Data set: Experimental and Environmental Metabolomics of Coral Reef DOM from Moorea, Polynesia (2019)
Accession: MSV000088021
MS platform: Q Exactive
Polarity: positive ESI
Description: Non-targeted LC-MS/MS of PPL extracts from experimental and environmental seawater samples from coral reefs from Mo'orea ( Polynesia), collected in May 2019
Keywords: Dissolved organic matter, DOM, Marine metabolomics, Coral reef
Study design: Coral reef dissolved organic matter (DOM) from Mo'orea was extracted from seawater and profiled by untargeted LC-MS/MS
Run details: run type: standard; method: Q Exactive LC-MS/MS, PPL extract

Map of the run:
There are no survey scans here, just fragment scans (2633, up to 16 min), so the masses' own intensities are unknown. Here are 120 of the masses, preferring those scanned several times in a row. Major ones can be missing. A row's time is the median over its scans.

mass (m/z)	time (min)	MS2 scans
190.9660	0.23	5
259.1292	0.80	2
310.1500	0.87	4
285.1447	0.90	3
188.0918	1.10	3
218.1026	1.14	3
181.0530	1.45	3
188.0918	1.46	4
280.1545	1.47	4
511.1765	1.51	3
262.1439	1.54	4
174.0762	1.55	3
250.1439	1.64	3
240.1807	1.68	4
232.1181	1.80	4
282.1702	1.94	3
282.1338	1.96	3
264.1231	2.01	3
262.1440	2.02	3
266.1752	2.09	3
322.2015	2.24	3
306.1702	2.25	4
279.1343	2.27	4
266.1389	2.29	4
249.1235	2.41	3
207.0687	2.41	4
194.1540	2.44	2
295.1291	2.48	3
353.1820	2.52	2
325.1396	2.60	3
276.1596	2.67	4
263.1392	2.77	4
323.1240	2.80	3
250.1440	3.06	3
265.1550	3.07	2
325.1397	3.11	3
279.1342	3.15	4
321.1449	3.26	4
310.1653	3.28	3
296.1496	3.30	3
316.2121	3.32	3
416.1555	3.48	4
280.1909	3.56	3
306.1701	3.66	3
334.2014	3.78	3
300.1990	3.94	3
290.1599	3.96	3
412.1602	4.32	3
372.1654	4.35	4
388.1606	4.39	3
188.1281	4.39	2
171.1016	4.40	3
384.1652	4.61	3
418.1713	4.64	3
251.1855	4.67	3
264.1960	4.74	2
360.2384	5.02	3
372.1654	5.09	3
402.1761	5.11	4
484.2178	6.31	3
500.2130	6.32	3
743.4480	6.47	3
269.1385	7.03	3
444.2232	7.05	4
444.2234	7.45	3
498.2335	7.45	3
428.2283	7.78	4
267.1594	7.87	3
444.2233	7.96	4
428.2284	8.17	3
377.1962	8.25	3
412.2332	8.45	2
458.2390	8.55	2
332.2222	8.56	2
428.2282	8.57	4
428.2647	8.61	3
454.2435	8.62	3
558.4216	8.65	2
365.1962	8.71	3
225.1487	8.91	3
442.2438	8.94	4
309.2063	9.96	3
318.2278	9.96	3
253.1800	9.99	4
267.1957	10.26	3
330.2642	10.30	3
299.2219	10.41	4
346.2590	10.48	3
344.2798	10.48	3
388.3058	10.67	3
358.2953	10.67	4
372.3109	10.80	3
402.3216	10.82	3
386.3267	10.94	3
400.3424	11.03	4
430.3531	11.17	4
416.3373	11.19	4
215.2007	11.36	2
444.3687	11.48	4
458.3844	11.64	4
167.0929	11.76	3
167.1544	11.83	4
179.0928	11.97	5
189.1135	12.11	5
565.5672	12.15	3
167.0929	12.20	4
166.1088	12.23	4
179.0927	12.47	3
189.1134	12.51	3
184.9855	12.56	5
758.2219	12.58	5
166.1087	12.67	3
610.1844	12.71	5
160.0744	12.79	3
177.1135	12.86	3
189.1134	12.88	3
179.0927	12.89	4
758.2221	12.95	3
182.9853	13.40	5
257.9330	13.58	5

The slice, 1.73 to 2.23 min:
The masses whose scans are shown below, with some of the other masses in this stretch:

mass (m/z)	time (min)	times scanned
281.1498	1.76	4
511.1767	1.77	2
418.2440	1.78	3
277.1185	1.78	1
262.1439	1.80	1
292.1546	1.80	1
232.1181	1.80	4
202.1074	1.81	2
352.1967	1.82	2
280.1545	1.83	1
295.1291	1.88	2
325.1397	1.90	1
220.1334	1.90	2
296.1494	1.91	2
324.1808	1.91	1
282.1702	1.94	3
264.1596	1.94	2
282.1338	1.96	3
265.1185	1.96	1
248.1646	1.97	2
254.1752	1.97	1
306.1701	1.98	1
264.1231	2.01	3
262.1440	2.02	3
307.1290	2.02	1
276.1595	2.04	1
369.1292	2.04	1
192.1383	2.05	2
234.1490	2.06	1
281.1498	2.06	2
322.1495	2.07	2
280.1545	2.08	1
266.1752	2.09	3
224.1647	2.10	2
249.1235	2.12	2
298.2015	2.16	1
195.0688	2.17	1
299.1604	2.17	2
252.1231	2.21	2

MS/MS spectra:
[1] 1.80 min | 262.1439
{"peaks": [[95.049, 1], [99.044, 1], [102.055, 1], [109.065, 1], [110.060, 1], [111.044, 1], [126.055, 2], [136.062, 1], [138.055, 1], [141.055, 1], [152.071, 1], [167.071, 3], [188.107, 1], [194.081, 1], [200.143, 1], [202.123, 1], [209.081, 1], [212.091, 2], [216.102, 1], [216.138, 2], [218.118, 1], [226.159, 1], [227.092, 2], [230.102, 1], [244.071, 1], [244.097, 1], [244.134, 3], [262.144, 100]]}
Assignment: The ion is C15H20NO3+.
Annotated peaks: 95.049: C6H7O+ | 99.044: C5H7O2+ | 102.055: C4H8NO2+ | 109.065: C7H9O+ | 110.060: C6H8NO+ | 111.044: C6H7O2+ | 126.055: C6H8NO2+ | 138.055: C7H8NO2+ | 141.055: C7H9O3+ | 152.071: C8H10NO2+ | 167.071: C9H11O3+ (C6H9N lost) | 188.107: C12H14NO+ (C3H6O2 lost) | 194.081: C10H12NO3+ (C5H8 lost) | 200.143: C14H18N+ (CH2O3 lost) | 202.123: C13H16NO+ (C2H4O2 lost) | 216.102: C13H14NO2+ (C2H6O lost) | 216.138: C14H18NO+ (CH2O2 lost) | 218.118: C13H16NO2+ (C2H4O lost) | 244.134: C15H18NO2+ (H2O lost) | 262.144: C15H20NO3+ precursor
Candidates for C15H19NO3 [M+H]+, with the chance of each: 0.10 CC1=C2C3OC(=O)C(C)C3CCC2(C)C=CC1=NO | 0.06 O=C1CC2C(=CO1)CCN1C(=O)CC3CCCCC321 | 0.84 other

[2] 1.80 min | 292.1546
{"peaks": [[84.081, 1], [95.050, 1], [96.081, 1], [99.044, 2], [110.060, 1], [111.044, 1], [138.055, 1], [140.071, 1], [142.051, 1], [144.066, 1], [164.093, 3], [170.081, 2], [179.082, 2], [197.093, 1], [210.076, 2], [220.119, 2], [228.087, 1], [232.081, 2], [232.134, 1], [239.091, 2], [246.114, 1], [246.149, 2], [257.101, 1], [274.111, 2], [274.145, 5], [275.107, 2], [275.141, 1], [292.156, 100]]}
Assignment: The ion is C16H22NO4+.
Annotated peaks: 84.081: C5H10N+ | 95.050: C6H7O+ | 96.081: C6H10N+ | 99.044: C5H7O2+ | 110.060: C6H8NO+ | 111.044: C6H7O2+ | 138.055: C7H8NO2+ | 140.071: C7H10NO2+ | 142.051: C6H8NO3+ | 144.066: C6H10NO3+ | 170.081: C8H12NO3+ | 210.076: C10H12NO4+ (C6H10 lost) | 232.134: C14H18NO2+ (C2H4O2 lost) | 246.149: C15H20NO2+ (CH2O2 lost) | 274.145: C16H20NO3+ (H2O lost) | 292.156: C16H22NO4+ precursor

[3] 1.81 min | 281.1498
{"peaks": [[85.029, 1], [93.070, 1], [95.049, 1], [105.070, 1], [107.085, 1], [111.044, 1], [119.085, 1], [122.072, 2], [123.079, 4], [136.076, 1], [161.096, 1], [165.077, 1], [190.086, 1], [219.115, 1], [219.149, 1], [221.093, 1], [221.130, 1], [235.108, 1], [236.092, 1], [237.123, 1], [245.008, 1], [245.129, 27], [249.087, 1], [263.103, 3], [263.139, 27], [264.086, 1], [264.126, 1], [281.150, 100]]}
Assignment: The ion is C14H21N2O4+.
Annotated peaks: 136.076: C8H10NO+ | 235.108: C12H15N2O3+ (C2H6O lost) | 245.129: C14H17N2O2+ (2 H2O lost) | 263.139: C14H19N2O3+ (H2O lost) | 281.150: C14H21N2O4+ precursor

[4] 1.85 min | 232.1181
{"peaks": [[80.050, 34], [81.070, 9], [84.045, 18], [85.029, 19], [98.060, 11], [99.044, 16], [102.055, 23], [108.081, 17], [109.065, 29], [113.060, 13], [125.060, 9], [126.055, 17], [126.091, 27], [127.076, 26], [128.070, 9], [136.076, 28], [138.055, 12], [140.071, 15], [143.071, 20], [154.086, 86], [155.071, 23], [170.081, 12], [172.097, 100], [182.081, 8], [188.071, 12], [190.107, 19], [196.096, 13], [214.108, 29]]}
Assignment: Likely formula C10H17NO5 ([M+H]+, ion C10H18NO5+).
Annotated peaks: 80.050: C5H6N+ | 81.070: C6H9+ | 84.045: C4H6NO+ | 85.029: C4H5O2+ | 98.060: C5H8NO+ | 99.044: C5H7O2+ | 102.055: C4H8NO2+ | 108.081: C7H10N+ | 109.065: C7H9O+ | 113.060: C6H9O2+ | 125.060: C7H9O2+ | 126.055: C6H8NO2+ | 126.091: C7H12NO+ | 127.076: C7H11O2+ | 128.070: C6H10NO2+ | 136.076: C8H10NO+ | 138.055: C7H8NO2+ | 140.071: C7H10NO2+ (C3H8O3 lost) | 143.071: C7H11O3+ (C3H7NO2 lost) | 154.086: C8H12NO2+ (C2H6O3 lost) | 155.071: C8H11O3+ (C2H7NO2 lost) | 170.081: C8H12NO3+ (C2H6O2 lost) | 172.097: C8H14NO3+ (C2H4O2 lost) | 182.081: C9H12NO3+ | 190.107: C8H16NO4+ (C2H2O lost) | 196.096: C10H14NO3+ (2 H2O lost) | 214.108: C10H16NO4+ (H2O lost)

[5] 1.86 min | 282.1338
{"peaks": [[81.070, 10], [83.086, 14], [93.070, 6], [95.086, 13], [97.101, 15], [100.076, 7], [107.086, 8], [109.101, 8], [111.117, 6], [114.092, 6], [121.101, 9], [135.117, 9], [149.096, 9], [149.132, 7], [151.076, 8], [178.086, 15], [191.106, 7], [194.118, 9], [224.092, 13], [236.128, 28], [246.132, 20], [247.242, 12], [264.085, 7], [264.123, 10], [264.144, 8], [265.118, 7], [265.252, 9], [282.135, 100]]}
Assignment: Likely formula C14H19NO5 ([M+H]+, ion C14H20NO5+).
Annotated peaks: 81.070: C6H9+ | 83.086: C6H11+ | 93.070: C7H9+ | 95.086: C7H11+ | 97.101: C7H13+ | 100.076: C5H10NO+ | 107.086: C8H11+ | 109.101: C8H13+ | 111.117: C8H15+ | 114.092: C6H12NO+ | 121.101: C9H13+ | 135.117: C10H15+ | 149.096: C10H13O+ | 149.132: C11H17+ | 151.076: C9H11O2+ | 178.086: C10H12NO2+ | 191.106: C12H15O2+ (C2H5NO3 lost) | 194.118: C11H16NO2+ (C3H4O3 lost) | 224.092: C11H14NO4+ (C3H6O lost) | 236.128: C13H18NO3+ (CH2O2 lost) | 264.123: C14H18NO4+ (H2O lost) | 282.135: C14H20NO5+ precursor

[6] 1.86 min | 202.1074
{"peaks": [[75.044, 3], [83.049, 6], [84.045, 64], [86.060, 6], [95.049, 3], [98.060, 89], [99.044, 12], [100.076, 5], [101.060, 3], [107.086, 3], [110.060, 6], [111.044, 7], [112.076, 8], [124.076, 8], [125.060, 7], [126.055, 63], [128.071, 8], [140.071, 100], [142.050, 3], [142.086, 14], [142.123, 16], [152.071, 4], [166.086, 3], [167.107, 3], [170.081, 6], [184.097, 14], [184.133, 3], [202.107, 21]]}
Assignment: The ion is C9H16NO4+.
Annotated peaks: 83.049: C5H7O+ | 84.045: C4H6NO+ | 86.060: C4H8NO+ | 98.060: C5H8NO+ | 99.044: C5H7O2+ | 100.076: C5H10NO+ | 110.060: C6H8NO+ (C3H8O3 lost) | 111.044: C6H7O2+ (C3H9NO2 lost) | 112.076: C6H10NO+ (C3H6O3 lost) | 124.076: C7H10NO+ (C2H6O3 lost) | 125.060: C7H9O2+ (C2H7NO2 lost) | 126.055: C6H8NO2+ (C3H8O2 lost) | 128.071: C6H10NO2+ (C3H6O2 lost) | 140.071: C7H10NO2+ (C2H6O2 lost) | 142.086: C7H12NO2+ (C2H4O2 lost) | 152.071: C8H10NO2+ | 170.081: C8H12NO3+ (CH4O lost) | 184.097: C9H14NO3+ (H2O lost) | 202.107: C9H16NO4+ precursor

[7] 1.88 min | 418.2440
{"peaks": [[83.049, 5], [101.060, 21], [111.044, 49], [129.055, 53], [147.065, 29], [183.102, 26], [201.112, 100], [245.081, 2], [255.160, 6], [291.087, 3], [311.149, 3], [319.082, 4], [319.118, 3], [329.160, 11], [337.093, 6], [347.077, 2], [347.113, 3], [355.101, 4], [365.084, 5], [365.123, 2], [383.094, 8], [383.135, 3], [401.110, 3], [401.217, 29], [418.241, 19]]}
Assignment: The ion is C20H36NO8+.
Annotated peaks: 83.049: C5H7O+ | 101.060: C5H9O2+ | 111.044: C6H7O2+ | 129.055: C6H9O3+ | 147.065: C6H11O4+ | 183.102: C10H15O3+ | 201.112: C10H17O4+ | 255.160: C14H23O4+ | 329.160: C16H25O7+ (C4H11NO lost) | 401.217: C20H33O8+ (NH3 lost) | 418.241: C20H36NO8+ precursor

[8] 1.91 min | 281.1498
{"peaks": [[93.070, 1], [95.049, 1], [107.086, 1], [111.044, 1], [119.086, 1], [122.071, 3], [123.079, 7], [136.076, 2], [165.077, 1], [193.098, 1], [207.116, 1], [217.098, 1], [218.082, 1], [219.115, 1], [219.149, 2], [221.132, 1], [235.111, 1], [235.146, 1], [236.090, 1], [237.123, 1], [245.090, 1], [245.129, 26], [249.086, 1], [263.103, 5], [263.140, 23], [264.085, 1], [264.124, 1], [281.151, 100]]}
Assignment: The ion is C14H21N2O4+.
Annotated peaks: 95.049: C6H7O+ | 136.076: C8H10NO+ | 219.149: C13H19N2O+ (CH2O3 lost) | 237.123: C12H17N2O3+ (C2H4O lost) | 245.129: C14H17N2O2+ (2 H2O lost) | 263.140: C14H19N2O3+ (H2O lost) | 264.124: C14H18NO4+ (NH3 lost) | 281.151: C14H21N2O4+ precursor

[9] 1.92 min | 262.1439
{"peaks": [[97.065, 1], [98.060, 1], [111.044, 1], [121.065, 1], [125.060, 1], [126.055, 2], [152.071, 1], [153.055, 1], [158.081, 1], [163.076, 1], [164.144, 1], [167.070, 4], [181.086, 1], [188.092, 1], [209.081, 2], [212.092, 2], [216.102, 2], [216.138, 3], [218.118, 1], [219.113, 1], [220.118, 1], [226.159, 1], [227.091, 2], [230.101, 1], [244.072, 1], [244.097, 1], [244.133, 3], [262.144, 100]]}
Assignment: The ion is C15H20NO3+.
Annotated peaks: 97.065: C6H9O+ | 98.060: C5H8NO+ | 111.044: C6H7O2+ | 121.065: C8H9O+ | 125.060: C7H9O2+ | 126.055: C6H8NO2+ | 152.071: C8H10NO2+ | 153.055: C8H9O3+ | 158.081: C7H12NO3+ | 163.076: C10H11O2+ (C5H9NO lost) | 164.144: C11H18N+ (C4H2O3 lost) | 167.070: C9H11O3+ (C6H9N lost) | 181.086: C10H13O3+ (C5H7N lost) | 216.102: C13H14NO2+ (C2H6O lost) | 216.138: C14H18NO+ (CH2O2 lost) | 218.118: C13H16NO2+ (C2H4O lost) | 244.133: C15H18NO2+ (H2O lost) | 262.144: C15H20NO3+ precursor
Candidates for C15H19NO3 [M+H]+, with the chance of each: 0.10 O=C1C=C2C(CCN3C(=O)CC4CCCCC243)CO1 | 0.90 other

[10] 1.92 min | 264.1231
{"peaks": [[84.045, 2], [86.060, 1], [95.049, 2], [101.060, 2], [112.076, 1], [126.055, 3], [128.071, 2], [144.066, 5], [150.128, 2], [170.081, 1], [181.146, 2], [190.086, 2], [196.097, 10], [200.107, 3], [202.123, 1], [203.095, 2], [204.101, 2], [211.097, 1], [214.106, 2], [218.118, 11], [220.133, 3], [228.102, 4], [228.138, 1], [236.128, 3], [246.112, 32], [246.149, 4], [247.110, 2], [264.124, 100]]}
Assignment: The ion is C14H18NO4+.
Annotated peaks: 84.045: C4H6NO+ | 95.049: C6H7O+ | 101.060: C5H9O2+ | 112.076: C6H10NO+ | 126.055: C6H8NO2+ | 128.071: C6H10NO2+ | 144.066: C6H10NO3+ | 150.128: C10H16N+ | 170.081: C8H12NO3+ (C6H6O lost) | 190.086: C11H12NO2+ (C3H6O2 lost) | 196.097: C10H14NO3+ (C4H4O lost) | 200.107: C13H14NO+ (CH2O2 + H2O lost) | 202.123: C13H16NO+ (CH2O3 lost) | 204.101: C12H14NO2+ (C2H4O2 lost) | 218.118: C13H16NO2+ (CH2O2 lost) | 220.133: C13H18NO2+ (CO2 lost) | 228.102: C14H14NO2+ (2 H2O lost) | 236.128: C13H18NO3+ (CO lost) | 246.112: C14H16NO3+ (H2O lost) | 264.124: C14H18NO4+ precursor

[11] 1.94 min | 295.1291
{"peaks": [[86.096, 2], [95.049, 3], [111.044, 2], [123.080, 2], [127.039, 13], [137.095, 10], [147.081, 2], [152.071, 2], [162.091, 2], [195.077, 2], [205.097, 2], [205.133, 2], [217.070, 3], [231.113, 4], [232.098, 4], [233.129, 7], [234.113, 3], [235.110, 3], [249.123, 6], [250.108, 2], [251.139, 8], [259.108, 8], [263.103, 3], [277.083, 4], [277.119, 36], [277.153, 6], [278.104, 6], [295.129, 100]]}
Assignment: The ion is C14H19N2O5+.
Annotated peaks: 86.096: C5H12N+ | 95.049: C6H7O+ | 111.044: C6H7O2+ | 123.080: C8H11O+ | 127.039: C6H7O3+ | 147.081: C10H11O+ | 152.071: C8H10NO2+ | 162.091: C10H12NO+ | 195.077: C9H11N2O3+ | 205.097: C11H13N2O2+ (C3H6O3 lost) | 205.133: C12H17N2O+ (C2H2O4 lost) | 231.113: C13H15N2O2+ (CH2O2 + H2O lost) | 232.098: C13H14NO3+ (CH5NO2 lost) | 233.129: C13H17N2O2+ (CH2O3 lost) | 234.113: C13H16NO3+ (CH3NO2 lost) | 249.123: C13H17N2O3+ (CH2O2 lost) | 250.108: C13H16NO4+ (CH3NO lost) | 251.139: C13H19N2O3+ (CO2 lost) | 259.108: C14H15N2O3+ (2 H2O lost) | 263.103: C13H15N2O4+ (CH4O lost) | 277.119: C14H17N2O4+ (H2O lost) | 295.129: C14H19N2O5+ precursor

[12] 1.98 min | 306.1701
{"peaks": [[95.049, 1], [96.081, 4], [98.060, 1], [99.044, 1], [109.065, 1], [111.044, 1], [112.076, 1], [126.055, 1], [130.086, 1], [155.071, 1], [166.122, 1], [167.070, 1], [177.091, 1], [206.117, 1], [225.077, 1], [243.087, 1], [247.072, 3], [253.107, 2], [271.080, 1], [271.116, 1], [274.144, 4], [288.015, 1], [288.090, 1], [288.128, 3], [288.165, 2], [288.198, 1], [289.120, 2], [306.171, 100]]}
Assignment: The ion is C17H24NO4+.
Annotated peaks: 95.049: C6H7O+ | 96.081: C6H10N+ | 98.060: C5H8NO+ | 99.044: C5H7O2+ | 109.065: C7H9O+ | 111.044: C6H7O2+ | 112.076: C6H10NO+ | 126.055: C6H8NO2+ | 130.086: C6H12NO2+ | 155.071: C8H11O3+ | 166.122: C10H16NO+ | 167.070: C9H11O3+ | 177.091: C11H13O2+ | 206.117: C12H16NO2+ | 274.144: C16H20NO3+ (CH4O lost) | 306.171: C17H24NO4+ precursor

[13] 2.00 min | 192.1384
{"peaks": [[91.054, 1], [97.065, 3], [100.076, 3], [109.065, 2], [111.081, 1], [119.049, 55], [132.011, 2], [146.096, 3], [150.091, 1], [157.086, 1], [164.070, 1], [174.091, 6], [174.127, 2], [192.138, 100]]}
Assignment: The ion is C12H18NO+. Class: Benzene and substituted derivatives.
Annotated peaks: 97.065: C6H9O+ (C6H9N lost) | 100.076: C5H10NO+ (C7H8 lost) | 119.049: C8H7O+ (C4H11N lost) | 146.096: C10H12N+ (C2H6O lost) | 192.138: C12H18NO+ precursor

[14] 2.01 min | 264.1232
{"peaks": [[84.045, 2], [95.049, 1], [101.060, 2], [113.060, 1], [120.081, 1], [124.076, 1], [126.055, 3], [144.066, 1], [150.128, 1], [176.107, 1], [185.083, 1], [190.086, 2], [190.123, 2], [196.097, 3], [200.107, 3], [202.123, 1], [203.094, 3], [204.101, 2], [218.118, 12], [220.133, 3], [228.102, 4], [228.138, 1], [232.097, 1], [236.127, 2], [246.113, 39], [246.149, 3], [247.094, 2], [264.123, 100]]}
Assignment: The ion is C14H18NO4+.
Annotated peaks: 84.045: C4H6NO+ | 101.060: C5H9O2+ | 126.055: C6H8NO2+ | 190.123: C12H16NO+ (C2H2O3 lost) | 196.097: C10H14NO3+ (C4H4O lost) | 200.107: C13H14NO+ (CH2O2 + H2O lost) | 204.101: C12H14NO2+ (C2H4O2 lost) | 218.118: C13H16NO2+ (CH2O2 lost) | 220.133: C13H18NO2+ (CO2 lost) | 228.102: C14H14NO2+ (2 H2O lost) | 246.113: C14H16NO3+ (H2O lost) | 264.123: C14H18NO4+ precursor

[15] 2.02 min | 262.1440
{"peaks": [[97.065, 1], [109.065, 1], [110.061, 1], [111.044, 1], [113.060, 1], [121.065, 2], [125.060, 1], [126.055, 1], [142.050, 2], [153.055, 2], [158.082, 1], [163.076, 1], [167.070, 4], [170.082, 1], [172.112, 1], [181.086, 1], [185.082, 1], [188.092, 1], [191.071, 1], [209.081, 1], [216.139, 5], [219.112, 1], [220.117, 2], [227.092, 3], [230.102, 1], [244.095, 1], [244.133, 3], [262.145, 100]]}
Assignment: The ion is C15H20NO3+.
Annotated peaks: 97.065: C6H9O+ | 109.065: C7H9O+ | 110.061: C6H8NO+ | 111.044: C6H7O2+ | 113.060: C6H9O2+ | 121.065: C8H9O+ | 125.060: C7H9O2+ | 126.055: C6H8NO2+ | 142.050: C6H8NO3+ | 153.055: C8H9O3+ | 158.082: C7H12NO3+ | 163.076: C10H11O2+ (C5H9NO lost) | 167.070: C9H11O3+ (C6H9N lost) | 170.082: C8H12NO3+ (C7H8 lost) | 172.112: C12H14N+ (C3H6O3 lost) | 181.086: C10H13O3+ (C5H7N lost) | 191.071: C11H11O3+ (C4H9N lost) | 216.139: C14H18NO+ (CH2O2 lost) | 244.133: C15H18NO2+ (H2O lost) | 262.145: C15H20NO3+ precursor
Candidates for C15H19NO3 [M+H]+, with the chance of each: 0.10 O=C1C=C2C(CCN3C(=O)CC4CCCCC243)CO1 | 0.90 other

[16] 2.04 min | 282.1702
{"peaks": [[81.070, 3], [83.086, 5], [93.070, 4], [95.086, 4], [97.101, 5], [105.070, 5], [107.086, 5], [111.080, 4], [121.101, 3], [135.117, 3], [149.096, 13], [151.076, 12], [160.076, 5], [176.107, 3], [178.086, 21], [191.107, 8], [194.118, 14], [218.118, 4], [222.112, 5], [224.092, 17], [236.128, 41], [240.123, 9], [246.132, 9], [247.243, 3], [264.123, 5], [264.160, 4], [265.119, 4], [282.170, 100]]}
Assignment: The ion is C15H24NO4+.
Annotated peaks: 81.070: C6H9+ | 83.086: C6H11+ | 93.070: C7H9+ | 95.086: C7H11+ | 97.101: C7H13+ | 105.070: C8H9+ | 107.086: C8H11+ | 111.080: C7H11O+ | 121.101: C9H13+ | 135.117: C10H15+ | 149.096: C10H13O+ | 151.076: C9H11O2+ | 176.107: C11H14NO+ | 178.086: C10H12NO2+ | 191.107: C12H15O2+ (C3H9NO2 lost) | 194.118: C11H16NO2+ (C4H8O2 lost) | 218.118: C13H16NO2+ | 222.112: C12H16NO3+ (C3H8O lost) | 224.092: C11H14NO4+ (C4H10 lost) | 236.128: C13H18NO3+ (C2H6O lost) | 240.123: C12H18NO4+ (C3H6 lost) | 264.160: C15H22NO3+ (H2O lost) | 282.170: C15H24NO4+ precursor

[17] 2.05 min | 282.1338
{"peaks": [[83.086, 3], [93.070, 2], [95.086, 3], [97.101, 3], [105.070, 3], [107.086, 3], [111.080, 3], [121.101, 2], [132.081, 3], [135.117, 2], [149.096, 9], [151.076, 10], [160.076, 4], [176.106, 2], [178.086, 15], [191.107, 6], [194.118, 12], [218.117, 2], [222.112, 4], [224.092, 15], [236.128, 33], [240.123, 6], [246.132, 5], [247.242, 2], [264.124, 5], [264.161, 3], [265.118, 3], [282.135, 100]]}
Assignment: Likely formula C14H19NO5 ([M+H]+, ion C14H20NO5+). Class: Carboxylic acids and derivatives.
Annotated peaks: 83.086: C6H11+ | 93.070: C7H9+ | 95.086: C7H11+ | 97.101: C7H13+ | 105.070: C8H9+ | 107.086: C8H11+ | 111.080: C7H11O+ | 121.101: C9H13+ | 132.081: C9H10N+ | 135.117: C10H15+ | 149.096: C10H13O+ | 151.076: C9H11O2+ | 160.076: C10H10NO+ | 176.106: C11H14NO+ | 178.086: C10H12NO2+ | 191.107: C12H15O2+ (C2H5NO3 lost) | 194.118: C11H16NO2+ (C3H4O3 lost) | 218.117: C13H16NO2+ (CH2O2 + H2O lost) | 222.112: C12H16NO3+ (C2H4O2 lost) | 224.092: C11H14NO4+ (C3H6O lost) | 236.128: C13H18NO3+ (CH2O2 lost) | 240.123: C12H18NO4+ (C2H2O lost) | 264.124: C14H18NO4+ (H2O lost) | 282.135: C14H20NO5+ precursor
Candidates for C14H19NO5 [M+H]+, with the chance of each: 0.22 CC(=O)C=CC=C(C)C1CNC(C(=O)O)C1CC(=O)O (in silico) | 0.78 other

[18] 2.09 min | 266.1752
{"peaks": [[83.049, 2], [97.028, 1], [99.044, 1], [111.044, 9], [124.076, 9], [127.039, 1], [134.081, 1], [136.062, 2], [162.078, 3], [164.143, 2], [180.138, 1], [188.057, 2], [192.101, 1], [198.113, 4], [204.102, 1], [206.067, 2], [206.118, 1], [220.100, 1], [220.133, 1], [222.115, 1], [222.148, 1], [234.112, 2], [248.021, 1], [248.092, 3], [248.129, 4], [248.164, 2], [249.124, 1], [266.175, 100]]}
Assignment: The ion is C15H24NO3+.
Annotated peaks: 83.049: C5H7O+ | 97.028: C5H5O2+ | 99.044: C5H7O2+ | 111.044: C6H7O2+ | 124.076: C7H10NO+ | 127.039: C6H7O3+ | 134.081: C5H12NO3+ | 164.143: C11H18N+ | 180.138: C11H18NO+ (C4H6O2 lost) | 192.101: C11H14NO2+ (C4H10O lost) | 198.113: C10H16NO3+ (C5H8 lost) | 204.102: C12H14NO2+ | 206.118: C12H16NO2+ (C3H8O lost) | 220.133: C13H18NO2+ (C2H6O lost) | 222.148: C13H20NO2+ (C2H4O lost) | 248.164: C15H22NO2+ (H2O lost) | 266.175: C15H24NO3+ precursor

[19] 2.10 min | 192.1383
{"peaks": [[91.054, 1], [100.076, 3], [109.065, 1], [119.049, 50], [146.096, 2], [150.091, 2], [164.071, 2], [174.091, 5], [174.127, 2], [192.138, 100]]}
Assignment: The ion is C12H18NO+. Class: Benzene and substituted derivatives.
Annotated peaks: 100.076: C5H10NO+ (C7H8 lost) | 119.049: C8H7O+ (C4H11N lost) | 192.138: C12H18NO+ precursor

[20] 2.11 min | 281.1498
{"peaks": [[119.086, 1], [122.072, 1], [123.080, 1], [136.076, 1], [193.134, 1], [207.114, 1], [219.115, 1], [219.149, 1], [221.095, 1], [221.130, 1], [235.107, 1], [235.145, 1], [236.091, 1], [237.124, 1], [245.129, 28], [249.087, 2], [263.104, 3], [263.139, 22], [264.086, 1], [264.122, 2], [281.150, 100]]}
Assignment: The ion is C14H21N2O4+.
Annotated peaks: 136.076: C8H10NO+ | 193.134: C11H17N2O+ (C3H4O3 lost) | 207.114: C11H15N2O2+ (C3H6O2 lost) | 221.130: C12H17N2O2+ (C2H4O2 lost) | 235.107: C12H15N2O3+ (C2H6O lost) | 237.124: C12H17N2O3+ (C2H4O lost) | 245.129: C14H17N2O2+ (2 H2O lost) | 263.139: C14H19N2O3+ (H2O lost) | 281.150: C14H21N2O4+ precursor

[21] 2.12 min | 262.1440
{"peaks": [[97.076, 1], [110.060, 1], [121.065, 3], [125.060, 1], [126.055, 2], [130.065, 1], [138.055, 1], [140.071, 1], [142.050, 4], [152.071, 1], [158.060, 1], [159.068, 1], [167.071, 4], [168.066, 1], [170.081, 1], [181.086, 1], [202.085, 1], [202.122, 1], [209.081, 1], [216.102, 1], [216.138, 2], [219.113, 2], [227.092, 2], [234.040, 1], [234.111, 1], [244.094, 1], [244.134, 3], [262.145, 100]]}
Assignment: Tentative composition C15H20NO3+.
Annotated peaks: 110.060: C6H8NO+ | 121.065: C8H9O+ | 125.060: C7H9O2+ | 126.055: C6H8NO2+ | 130.065: C9H8N+ | 138.055: C7H8NO2+ | 140.071: C7H10NO2+ | 142.050: C6H8NO3+ | 152.071: C8H10NO2+ | 158.060: C10H8NO+ | 159.068: C10H9NO+• | 167.071: C9H11O3+ (C6H9N lost) | 168.066: C8H10NO3+ (C7H10 lost) | 170.081: C8H12NO3+ (C7H8 lost) | 181.086: C10H13O3+ (C5H7N lost) | 202.122: C13H16NO+ (C2H4O2 lost) | 216.102: C13H14NO2+ (C2H6O lost) | 216.138: C14H18NO+ (CH2O2 lost) | 244.134: C15H18NO2+ (H2O lost) | 262.145: C15H20NO3+ precursor

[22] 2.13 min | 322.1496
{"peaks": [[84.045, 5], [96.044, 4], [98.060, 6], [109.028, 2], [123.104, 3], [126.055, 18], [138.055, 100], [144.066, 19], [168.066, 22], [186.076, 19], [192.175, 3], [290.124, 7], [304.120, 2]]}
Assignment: Likely formula C13H23NO8 ([M+H]+, ion C13H24NO8+). Class: Organooxygen compounds.
Annotated peaks: 84.045: C4H6NO+ | 96.044: C5H6NO+ | 98.060: C5H8NO+ | 126.055: C6H8NO2+ | 138.055: C7H8NO2+ | 144.066: C6H10NO3+ | 168.066: C8H10NO3+ | 186.076: C8H12NO4+ | 290.124: C12H20NO7+ (CH4O lost)

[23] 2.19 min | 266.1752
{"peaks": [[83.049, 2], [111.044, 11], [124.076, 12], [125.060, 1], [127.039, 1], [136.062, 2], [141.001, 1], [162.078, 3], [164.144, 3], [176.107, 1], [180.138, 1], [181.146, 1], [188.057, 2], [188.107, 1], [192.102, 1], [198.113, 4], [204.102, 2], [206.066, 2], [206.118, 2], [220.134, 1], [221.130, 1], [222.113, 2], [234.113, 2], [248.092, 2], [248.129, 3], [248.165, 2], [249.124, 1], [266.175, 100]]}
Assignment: The ion is C15H24NO3+.
Annotated peaks: 83.049: C5H7O+ | 111.044: C6H7O2+ | 124.076: C7H10NO+ | 125.060: C7H9O2+ | 127.039: C6H7O3+ | 164.144: C11H18N+ | 176.107: C11H14NO+ (C4H10O2 lost) | 180.138: C11H18NO+ (C4H6O2 lost) | 188.107: C12H14NO+ | 192.102: C11H14NO2+ (C4H10O lost) | 198.113: C10H16NO3+ (C5H8 lost) | 204.102: C12H14NO2+ | 206.118: C12H16NO2+ (C3H8O lost) | 220.134: C13H18NO2+ (C2H6O lost) | 222.113: C12H16NO3+ (C3H8 lost) | 248.165: C15H22NO2+ (H2O lost) | 266.175: C15H24NO3+ precursor

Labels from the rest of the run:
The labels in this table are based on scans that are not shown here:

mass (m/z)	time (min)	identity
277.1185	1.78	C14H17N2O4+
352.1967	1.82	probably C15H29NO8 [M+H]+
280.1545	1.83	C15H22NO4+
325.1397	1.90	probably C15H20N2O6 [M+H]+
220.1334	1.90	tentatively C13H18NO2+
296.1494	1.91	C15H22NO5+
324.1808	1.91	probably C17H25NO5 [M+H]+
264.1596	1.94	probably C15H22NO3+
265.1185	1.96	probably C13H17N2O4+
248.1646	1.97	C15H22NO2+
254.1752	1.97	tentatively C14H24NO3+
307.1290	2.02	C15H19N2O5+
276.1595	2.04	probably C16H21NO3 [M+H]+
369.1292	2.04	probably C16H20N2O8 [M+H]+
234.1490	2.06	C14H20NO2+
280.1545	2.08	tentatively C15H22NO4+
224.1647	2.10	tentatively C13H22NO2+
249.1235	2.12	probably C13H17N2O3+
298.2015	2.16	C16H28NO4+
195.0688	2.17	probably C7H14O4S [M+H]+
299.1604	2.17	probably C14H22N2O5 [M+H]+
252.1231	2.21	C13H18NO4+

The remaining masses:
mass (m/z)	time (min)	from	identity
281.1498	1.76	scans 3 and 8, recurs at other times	C14H21N2O4+ (perhaps background, or a peak's tail)
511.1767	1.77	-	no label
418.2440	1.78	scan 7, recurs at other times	C20H36NO8+ (perhaps background, or a peak's tail)
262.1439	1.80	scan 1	C15H20NO3+
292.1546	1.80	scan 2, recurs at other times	C16H22NO4+ (perhaps background, or a peak's tail)
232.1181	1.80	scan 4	probably C10H17NO5 [M+H]+
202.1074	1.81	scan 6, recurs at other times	C9H16NO4+ (perhaps background, or a peak's tail)
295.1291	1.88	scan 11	C14H19N2O5+
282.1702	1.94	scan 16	C15H24NO4+
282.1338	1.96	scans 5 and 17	probably C14H19NO5 [M+H]+
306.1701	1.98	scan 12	C17H24NO4+
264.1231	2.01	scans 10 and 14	C14H18NO4+
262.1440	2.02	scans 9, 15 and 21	C15H20NO3+
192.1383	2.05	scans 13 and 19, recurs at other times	C12H18NO+ (perhaps background, or a peak's tail)
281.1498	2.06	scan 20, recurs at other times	C14H21N2O4+ (perhaps background, or a peak's tail)
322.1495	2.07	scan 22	probably C13H23NO8 [M+H]+
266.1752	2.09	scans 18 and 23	C15H24NO3+